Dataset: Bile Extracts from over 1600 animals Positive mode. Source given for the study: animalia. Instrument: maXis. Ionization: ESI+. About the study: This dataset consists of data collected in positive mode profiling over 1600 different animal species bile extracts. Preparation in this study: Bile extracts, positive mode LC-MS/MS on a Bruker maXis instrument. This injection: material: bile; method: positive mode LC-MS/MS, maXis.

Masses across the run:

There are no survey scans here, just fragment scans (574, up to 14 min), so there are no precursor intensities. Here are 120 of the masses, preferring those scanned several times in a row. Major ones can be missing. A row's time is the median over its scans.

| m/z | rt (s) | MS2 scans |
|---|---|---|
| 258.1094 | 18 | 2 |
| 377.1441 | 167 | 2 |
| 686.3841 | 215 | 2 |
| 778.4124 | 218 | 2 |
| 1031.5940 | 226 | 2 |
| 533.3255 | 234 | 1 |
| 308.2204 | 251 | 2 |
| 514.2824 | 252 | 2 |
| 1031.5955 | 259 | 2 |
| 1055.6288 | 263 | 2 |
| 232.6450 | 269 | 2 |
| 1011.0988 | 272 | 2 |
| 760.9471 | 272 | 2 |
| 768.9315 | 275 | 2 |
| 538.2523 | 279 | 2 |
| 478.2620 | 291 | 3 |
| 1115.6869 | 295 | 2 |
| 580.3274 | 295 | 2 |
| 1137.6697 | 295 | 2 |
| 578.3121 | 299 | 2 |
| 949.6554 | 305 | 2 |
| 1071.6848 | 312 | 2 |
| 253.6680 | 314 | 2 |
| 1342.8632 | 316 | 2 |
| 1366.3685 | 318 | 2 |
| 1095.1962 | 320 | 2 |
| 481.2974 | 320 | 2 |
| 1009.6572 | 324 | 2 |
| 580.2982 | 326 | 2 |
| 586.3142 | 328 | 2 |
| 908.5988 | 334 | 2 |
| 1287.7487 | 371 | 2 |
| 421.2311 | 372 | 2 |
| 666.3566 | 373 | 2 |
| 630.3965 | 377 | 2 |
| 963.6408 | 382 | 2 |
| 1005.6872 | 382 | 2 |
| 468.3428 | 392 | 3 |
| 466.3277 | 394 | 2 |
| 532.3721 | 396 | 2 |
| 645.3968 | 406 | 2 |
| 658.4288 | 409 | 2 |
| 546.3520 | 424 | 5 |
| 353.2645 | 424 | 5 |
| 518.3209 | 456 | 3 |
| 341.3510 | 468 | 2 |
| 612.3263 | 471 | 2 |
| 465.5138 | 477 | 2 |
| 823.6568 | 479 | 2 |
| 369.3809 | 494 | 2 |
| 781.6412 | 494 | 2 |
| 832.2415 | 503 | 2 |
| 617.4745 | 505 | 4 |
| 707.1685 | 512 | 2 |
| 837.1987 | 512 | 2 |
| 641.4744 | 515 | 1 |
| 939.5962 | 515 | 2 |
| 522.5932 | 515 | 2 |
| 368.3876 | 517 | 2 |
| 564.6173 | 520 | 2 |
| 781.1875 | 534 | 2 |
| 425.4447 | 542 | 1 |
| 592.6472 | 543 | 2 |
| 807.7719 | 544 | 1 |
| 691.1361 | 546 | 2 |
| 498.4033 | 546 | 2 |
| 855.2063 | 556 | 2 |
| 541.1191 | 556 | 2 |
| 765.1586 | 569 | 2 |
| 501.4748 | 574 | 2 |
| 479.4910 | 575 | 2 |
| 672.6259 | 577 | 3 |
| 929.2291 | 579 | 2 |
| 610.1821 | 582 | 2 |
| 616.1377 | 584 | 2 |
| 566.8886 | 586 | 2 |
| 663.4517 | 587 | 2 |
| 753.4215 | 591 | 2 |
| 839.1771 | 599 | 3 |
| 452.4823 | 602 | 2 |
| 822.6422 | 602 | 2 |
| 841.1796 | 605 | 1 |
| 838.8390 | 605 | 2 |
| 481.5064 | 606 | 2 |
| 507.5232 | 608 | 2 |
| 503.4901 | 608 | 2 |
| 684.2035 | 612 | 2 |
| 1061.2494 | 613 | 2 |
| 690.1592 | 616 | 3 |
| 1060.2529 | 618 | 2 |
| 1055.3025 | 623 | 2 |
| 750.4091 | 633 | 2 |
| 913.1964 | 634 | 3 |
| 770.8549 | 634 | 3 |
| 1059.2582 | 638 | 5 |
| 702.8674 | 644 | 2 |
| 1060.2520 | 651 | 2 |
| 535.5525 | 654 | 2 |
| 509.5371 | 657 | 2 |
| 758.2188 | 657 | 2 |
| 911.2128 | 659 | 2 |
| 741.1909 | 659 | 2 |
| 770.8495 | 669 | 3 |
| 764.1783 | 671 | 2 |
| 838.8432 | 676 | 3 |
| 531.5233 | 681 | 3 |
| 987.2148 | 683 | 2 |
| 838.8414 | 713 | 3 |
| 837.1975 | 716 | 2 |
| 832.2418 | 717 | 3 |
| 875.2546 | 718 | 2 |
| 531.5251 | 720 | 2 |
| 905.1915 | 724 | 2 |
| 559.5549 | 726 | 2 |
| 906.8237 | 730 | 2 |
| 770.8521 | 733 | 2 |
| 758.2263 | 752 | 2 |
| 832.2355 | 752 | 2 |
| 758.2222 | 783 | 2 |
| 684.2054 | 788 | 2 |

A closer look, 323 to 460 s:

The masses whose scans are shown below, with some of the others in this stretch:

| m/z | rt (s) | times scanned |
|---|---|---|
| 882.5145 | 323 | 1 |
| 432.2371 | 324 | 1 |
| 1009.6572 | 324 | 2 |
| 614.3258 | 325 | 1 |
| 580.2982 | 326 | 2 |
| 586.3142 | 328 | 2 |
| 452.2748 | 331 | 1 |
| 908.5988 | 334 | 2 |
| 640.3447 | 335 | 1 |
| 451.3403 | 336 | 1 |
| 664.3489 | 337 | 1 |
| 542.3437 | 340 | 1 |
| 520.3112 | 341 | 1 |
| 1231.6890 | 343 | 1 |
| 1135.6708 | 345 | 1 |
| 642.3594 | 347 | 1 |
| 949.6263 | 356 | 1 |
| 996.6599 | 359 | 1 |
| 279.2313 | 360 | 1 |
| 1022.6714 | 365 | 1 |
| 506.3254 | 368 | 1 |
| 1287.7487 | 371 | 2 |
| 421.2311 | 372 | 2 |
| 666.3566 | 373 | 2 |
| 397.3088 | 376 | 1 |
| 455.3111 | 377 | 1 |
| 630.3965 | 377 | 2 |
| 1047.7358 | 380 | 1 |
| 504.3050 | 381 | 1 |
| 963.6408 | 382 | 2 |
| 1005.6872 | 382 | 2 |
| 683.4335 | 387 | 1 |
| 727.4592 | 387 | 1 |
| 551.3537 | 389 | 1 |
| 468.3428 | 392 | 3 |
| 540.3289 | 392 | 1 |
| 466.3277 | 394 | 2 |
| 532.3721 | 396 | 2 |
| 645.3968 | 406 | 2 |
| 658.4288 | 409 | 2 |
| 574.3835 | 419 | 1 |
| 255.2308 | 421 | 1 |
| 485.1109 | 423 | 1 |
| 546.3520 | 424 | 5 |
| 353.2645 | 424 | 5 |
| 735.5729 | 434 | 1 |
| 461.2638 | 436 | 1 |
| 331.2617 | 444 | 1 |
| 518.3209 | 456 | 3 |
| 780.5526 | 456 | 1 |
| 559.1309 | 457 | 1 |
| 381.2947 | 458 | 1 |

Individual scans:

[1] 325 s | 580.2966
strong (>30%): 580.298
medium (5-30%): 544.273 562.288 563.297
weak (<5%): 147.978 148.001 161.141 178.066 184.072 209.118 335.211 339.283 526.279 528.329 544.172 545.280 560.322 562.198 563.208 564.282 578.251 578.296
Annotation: Mass differences fit H2O to 562.288, 2 H2O to 544.273.

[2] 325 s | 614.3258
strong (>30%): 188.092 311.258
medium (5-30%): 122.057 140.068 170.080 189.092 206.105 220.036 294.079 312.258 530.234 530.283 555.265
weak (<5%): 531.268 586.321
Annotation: Tentative composition C27H53NO12P+.
Ranked candidates for C27H52NO12P [M+H]+:
  CCCCCCC=CCCCCCCCC(=O)OCC(O)COP(=O)(O)OCCNCC1(O)OCC(O)C(O)C1O (in silico) 9%
  CCCCCCC=CCCCCCCCC(=O)OC(CO)COP(=O)(O)OCCNCC1(O)OCC(O)C(O)C1O (in silico) 4%
  something else 87%
Assigned peaks:
  170.080 C8H12NO3+
  188.092 C8H14NO4+
  189.092 C12H13O2+
  311.258 C19H35O3+
  530.234 C21H41NO12P+
  530.283 C26H45NO8P+
  531.268 C26H44O9P+

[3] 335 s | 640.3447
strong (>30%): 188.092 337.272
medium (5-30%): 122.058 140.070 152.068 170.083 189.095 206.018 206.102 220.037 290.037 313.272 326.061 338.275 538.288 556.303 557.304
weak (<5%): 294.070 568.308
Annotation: Likely formula C29H54NO12P ([M+H]+, ion C29H55NO12P+). Class: Glycerophospholipids.
Ranked candidates for C29H54NO12P [M+H]+:
  CCCCCC=CCC=CCCCCCCCC(=O)OCC(O)COP(=O)(O)OCCNCC1(O)OCC(O)C(O)C1O 44%
  CCCCCC=CCC=CCCCCCCCC(=O)OC(CO)COP(=O)(O)OCCNCC1(O)OCC(O)C(O)C1O 27%
  Hexosyl LPE 18:2, CCCCCC=CCC=CCCCCCCCC(=O)OC(CO)COP(=O)(O)OCCNC1OC(CO)C(O)C(O)C1O 6%
  something else 23%
Assigned peaks:
  140.070 C7H10NO2+
  188.092 C8H14NO4+
  206.102 C8H16NO5+
  294.070 C10H17NO7P+
  313.272 C19H37O3+
  337.272 C21H37O3+
  556.303 C28H47NO8P+
  557.304 C25H50O11P+

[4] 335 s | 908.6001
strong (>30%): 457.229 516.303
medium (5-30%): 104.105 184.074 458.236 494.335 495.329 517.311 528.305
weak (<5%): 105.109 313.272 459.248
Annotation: Tentative composition C50H87NO11P+. A better scan would help confirm this.
Assigned peaks:
  313.272 C19H37O3+
  495.329 C28H47O7+
  528.305 C27H47NO7P+

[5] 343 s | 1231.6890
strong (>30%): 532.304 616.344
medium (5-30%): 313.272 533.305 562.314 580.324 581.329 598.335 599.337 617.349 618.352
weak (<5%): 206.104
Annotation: Tentative composition C54H109N2O24P2+. This ion alone may not settle the call. Much of the strong signal is not assigned to this ion.

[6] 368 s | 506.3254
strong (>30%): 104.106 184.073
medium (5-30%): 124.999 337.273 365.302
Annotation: Composition C25H49NO7P+; not identified further. Class: Glycerophospholipids.
Assigned peaks:
  104.106 C5H14NO+
  124.999 C2H6O4P+
  184.073 C5H15NO4P+
  337.273 C21H37O3+
  365.302 C23H41O3+

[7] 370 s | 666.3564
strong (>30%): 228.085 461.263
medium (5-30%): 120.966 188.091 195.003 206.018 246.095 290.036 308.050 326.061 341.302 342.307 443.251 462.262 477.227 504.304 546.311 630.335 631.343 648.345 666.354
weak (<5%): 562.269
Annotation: Likely formula C29H58NO12P ([M+Na]+, ion C29H58NNaO12P+). Class: Glycerophospholipids.
Ranked candidates for C29H58NO12P [M+Na]+:
  CCCCCCCCCCCCCCCCCC(=O)OCC(O)COP(=O)(O)OCCNCC1(O)OCC(O)C(O)C1O 11%
  CCCCCCCCCCCCCCCCCC(=O)OCC(O)COP(=O)(O)OCCNC1OC(CO)C(O)C(O)C1O (in silico) 5%
  CCCCCCCCCCCCCCCCCC(=O)OC(CO)COP(=O)(O)OCCNCC1(O)OCC(O)C(O)C1O 4%
  something else 80%
Assigned peaks:
  188.091 C8H14NO4+
  206.018 C4H10NNaO5P+
  341.302 C21H41O3+
  443.251 C21H41NaO6P+
  504.304 C23H48NNaO7P+
  546.311 C25H50NNaO8P+
  562.269 C24H46NNaO10P+
  648.345 C29H56NNaO11P+
  666.354 C29H58NNaO12P+ precursor

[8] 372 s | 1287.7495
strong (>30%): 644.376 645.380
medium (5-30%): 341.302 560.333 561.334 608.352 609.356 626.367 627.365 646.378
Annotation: Elutes with scan 7, and the two masses fit one molecule, C29H58NO12P, as [M+Na]+ there and [2M+H]+ here. So this ion is probably C58H117N2O24P2+.

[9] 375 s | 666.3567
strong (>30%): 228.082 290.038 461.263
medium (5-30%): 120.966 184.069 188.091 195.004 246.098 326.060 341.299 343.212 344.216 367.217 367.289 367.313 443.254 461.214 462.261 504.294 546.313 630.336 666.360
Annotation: Tentative composition C29H58NNaO12P+.
Assigned peaks:
  188.091 C8H14NO4+
  228.082 C8H15NNaO5+
  246.098 C10H16NO6+
  443.254 C21H41NaO6P+
  461.214 C18H38O11P+
  666.360 C29H58NNaO12P+ precursor

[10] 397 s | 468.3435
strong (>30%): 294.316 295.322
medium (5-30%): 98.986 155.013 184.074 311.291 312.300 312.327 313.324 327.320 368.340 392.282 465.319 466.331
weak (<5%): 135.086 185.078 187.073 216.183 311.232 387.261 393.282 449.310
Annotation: Composition C23H51NO6P+; not identified further. Class: Glycerophospholipids.
Assigned peaks:
  294.316 C20H40N+
  311.232 C15H36O4P+
  311.291 C20H39O2+
  312.327 C20H42NO+
  387.261 C21H40O4P+

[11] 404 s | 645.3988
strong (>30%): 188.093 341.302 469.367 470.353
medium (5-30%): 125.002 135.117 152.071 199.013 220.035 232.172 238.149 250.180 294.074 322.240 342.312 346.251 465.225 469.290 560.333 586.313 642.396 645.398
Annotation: Likely formula C35H58O9 ([M+Na]+, ion C35H58NaO9+). A better scan would help confirm this.
Assigned peaks:
  135.117 C10H15+
  341.302 C21H41O3+
  469.290 C27H42NaO5+
  645.398 C35H58NaO9+ precursor

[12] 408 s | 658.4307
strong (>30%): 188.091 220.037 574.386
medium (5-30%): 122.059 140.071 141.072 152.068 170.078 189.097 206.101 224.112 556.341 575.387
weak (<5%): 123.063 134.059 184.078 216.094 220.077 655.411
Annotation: Tentative composition C38H60NO8+.
Assigned peaks:
  122.059 C7H8NO+
  134.059 C8H8NO+
  140.071 C7H10NO2+
  152.068 C8H10NO2+
  188.091 C8H14NO4+
  206.101 C8H16NO5+
  224.112 C8H18NO6+
  556.341 C36H46NO4+
  574.386 C37H52NO4+

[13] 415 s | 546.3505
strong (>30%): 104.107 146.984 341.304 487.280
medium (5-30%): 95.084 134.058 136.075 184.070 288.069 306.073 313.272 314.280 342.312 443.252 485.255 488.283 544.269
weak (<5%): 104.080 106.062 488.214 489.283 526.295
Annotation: [M+Na]+ of C26H54NO7P. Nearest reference: LPC 18:0; the fit is partial. The spectrum gives chain length, not branching or attachment site. (lysophosphatidylcholine).
Assigned peaks:
  104.107 C5H14NO+
  146.984 C4H4O4P+
  341.304 C21H41O3+
  443.252 C21H41NaO6P+
  487.280 C23H45NaO7P+

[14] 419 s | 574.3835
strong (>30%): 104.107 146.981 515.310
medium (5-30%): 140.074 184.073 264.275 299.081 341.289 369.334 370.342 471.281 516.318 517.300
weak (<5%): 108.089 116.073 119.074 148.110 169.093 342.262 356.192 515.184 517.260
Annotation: Likely formula C28H58NO7P ([M+Na]+, ion C28H58NNaO7P+). Class: Glycerophospholipids.
Assigned peaks:
  104.107 C5H14NO+
  146.981 C2H5NaO4P+
  356.192 C16H32NNaO4P+
  369.334 C23H45O3+
  471.281 C23H45NaO6P+
  515.310 C25H49NaO7P+

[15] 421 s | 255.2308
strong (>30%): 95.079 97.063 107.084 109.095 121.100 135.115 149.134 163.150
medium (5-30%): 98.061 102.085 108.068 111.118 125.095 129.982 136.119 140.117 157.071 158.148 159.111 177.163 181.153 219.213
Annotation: Likely formula C16H30O2 ([M+H]+, ion C16H31O2+). Much of the strong signal is not assigned to this ion.

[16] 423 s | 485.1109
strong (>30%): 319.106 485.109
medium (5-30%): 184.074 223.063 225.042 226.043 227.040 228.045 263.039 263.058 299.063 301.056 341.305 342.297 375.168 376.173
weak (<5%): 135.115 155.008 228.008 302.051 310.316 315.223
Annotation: Likely siloxane background ion.

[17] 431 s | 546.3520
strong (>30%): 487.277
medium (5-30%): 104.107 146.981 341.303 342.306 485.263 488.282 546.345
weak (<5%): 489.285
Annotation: [M+Na]+ of C26H54NO7P. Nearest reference: LPC 18:0; the fit is partial. Branching and the place of the chain on the backbone are not determined. (lysophosphatidylcholine).
Assigned peaks:
  104.107 C5H14NO+
  146.981 C2H5NaO4P+
  341.303 C21H41O3+
  487.277 C23H45NaO7P+

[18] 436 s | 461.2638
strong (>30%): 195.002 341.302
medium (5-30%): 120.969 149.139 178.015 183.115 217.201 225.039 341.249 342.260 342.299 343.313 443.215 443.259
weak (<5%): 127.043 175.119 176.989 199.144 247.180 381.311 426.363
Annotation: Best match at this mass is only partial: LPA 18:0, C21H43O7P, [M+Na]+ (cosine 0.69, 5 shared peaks). Fragments with one fitting formula: 149.139 C5H17N4O+.

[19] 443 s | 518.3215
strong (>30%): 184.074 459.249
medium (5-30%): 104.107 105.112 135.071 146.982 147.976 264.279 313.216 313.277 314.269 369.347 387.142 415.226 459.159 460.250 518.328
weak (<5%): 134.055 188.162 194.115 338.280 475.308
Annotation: Lipid LPC 16:0 (C24H50NO7P, [M+Na]+); chains and positions are not fixed.
Assigned peaks:
  104.107 C5H14NO+
  147.976 CH4NNaO4P+
  188.162 C10H22NO2+
  313.216 C21H29O2+
  314.269 C18H36NO3+
  459.249 C21H41NaO7P+

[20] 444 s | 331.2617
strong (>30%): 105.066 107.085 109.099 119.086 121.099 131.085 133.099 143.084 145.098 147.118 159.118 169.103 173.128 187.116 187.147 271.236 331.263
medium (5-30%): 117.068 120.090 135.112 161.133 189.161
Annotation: Fragments with one fitting formula: 107.085 C8H11+.

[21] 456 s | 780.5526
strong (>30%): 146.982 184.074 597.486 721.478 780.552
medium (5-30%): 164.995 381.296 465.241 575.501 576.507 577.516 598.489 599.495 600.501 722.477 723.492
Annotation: Likely formula C42H80NO8P ([M+Na]+, ion C42H80NNaO8P+). Class: Glycerophospholipids.
Assigned peaks:
  146.982 C2H5NaO4P+
  721.478 C39H71NaO8P+
  723.492 C39H73NaO8P+
  780.552 C42H80NNaO8P+ precursor

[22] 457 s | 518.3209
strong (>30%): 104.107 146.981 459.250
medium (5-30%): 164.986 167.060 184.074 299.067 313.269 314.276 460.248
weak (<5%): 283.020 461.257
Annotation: Lipid LPC 16:0 (C24H50NO7P, [M+Na]+); chains and positions are not fixed.
Assigned peaks:
  104.107 C5H14NO+
  146.981 C2H5NaO4P+
  459.250 C21H41NaO7P+

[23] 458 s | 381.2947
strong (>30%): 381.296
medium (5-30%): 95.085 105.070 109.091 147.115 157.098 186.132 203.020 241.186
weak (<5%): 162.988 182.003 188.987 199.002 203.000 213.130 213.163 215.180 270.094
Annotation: Tentative composition C21H42NaO4+. This ion alone may not settle the call.

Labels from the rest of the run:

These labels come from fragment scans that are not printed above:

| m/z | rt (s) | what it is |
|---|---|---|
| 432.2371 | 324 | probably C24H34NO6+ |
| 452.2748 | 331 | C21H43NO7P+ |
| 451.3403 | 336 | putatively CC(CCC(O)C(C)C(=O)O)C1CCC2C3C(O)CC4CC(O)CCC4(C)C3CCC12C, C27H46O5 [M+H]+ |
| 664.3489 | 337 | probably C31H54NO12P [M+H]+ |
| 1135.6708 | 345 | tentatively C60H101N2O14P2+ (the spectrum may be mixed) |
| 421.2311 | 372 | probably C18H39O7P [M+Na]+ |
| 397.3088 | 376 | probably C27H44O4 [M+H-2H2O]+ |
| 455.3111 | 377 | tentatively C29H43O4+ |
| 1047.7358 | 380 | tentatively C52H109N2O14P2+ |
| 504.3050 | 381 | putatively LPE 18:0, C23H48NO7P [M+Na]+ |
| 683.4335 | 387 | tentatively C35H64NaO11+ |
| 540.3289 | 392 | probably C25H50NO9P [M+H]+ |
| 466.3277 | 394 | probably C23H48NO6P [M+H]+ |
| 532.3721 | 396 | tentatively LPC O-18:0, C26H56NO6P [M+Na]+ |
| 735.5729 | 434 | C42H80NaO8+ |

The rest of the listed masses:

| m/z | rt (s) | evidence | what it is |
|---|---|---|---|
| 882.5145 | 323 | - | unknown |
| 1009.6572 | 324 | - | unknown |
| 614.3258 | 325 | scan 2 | tentatively C27H53NO12P+ |
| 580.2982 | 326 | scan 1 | unknown |
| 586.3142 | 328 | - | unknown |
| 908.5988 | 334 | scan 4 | tentatively C50H87NO11P+ |
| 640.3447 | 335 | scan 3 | probably C29H54NO12P [M+H]+ |
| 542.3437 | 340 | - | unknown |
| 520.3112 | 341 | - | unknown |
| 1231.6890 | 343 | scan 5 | tentatively C54H109N2O24P2+ (the spectrum may be mixed) |
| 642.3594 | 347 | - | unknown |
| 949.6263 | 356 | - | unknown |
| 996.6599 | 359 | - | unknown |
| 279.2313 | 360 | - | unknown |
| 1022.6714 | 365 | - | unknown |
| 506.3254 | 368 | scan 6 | C25H49NO7P+ |
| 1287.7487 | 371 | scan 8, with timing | probably [2M+H]+ of the molecule that gives 666.3566 (C29H58NO12P) |
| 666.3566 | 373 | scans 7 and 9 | probably C29H58NO12P [M+Na]+ |
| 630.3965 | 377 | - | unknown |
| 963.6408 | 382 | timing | probably [2M+H]+ of the molecule that gives 504.3050 (putatively LPE 18:0) |
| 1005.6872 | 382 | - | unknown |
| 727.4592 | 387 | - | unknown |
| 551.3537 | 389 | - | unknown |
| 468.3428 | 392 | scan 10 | C23H51NO6P+ |
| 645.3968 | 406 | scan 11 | probably C35H58O9 [M+Na]+ |
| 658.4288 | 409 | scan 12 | tentatively C38H60NO8+ |
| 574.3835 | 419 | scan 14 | probably C28H58NO7P [M+Na]+ |
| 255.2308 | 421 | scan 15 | probably C16H30O2 [M+H]+ (the spectrum may be mixed) |
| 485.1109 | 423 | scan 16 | probably a siloxane background ion |
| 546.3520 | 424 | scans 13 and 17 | tentatively LPC 18:0 or an isomer, C26H54NO7P [M+Na]+ |
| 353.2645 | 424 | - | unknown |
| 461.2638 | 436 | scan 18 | unknown |
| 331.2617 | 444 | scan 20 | unknown |
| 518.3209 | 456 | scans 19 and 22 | LPC 16:0, C24H50NO7P [M+Na]+ |
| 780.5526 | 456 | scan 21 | probably C42H80NO8P [M+Na]+ |
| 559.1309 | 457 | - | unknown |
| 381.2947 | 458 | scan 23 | tentatively C21H42NaO4+ |

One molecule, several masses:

- At 373 s, 2 masses probably come from one molecule, C29H58NO12P: 666.3566 [M+Na]+ and 1287.7487 [2M+H]+.
- At 381 s, 2 masses probably come from one molecule, putatively LPE 18:0 (C23H48NO7P): 504.3050 [M+Na]+ and 963.6408 [2M+H]+.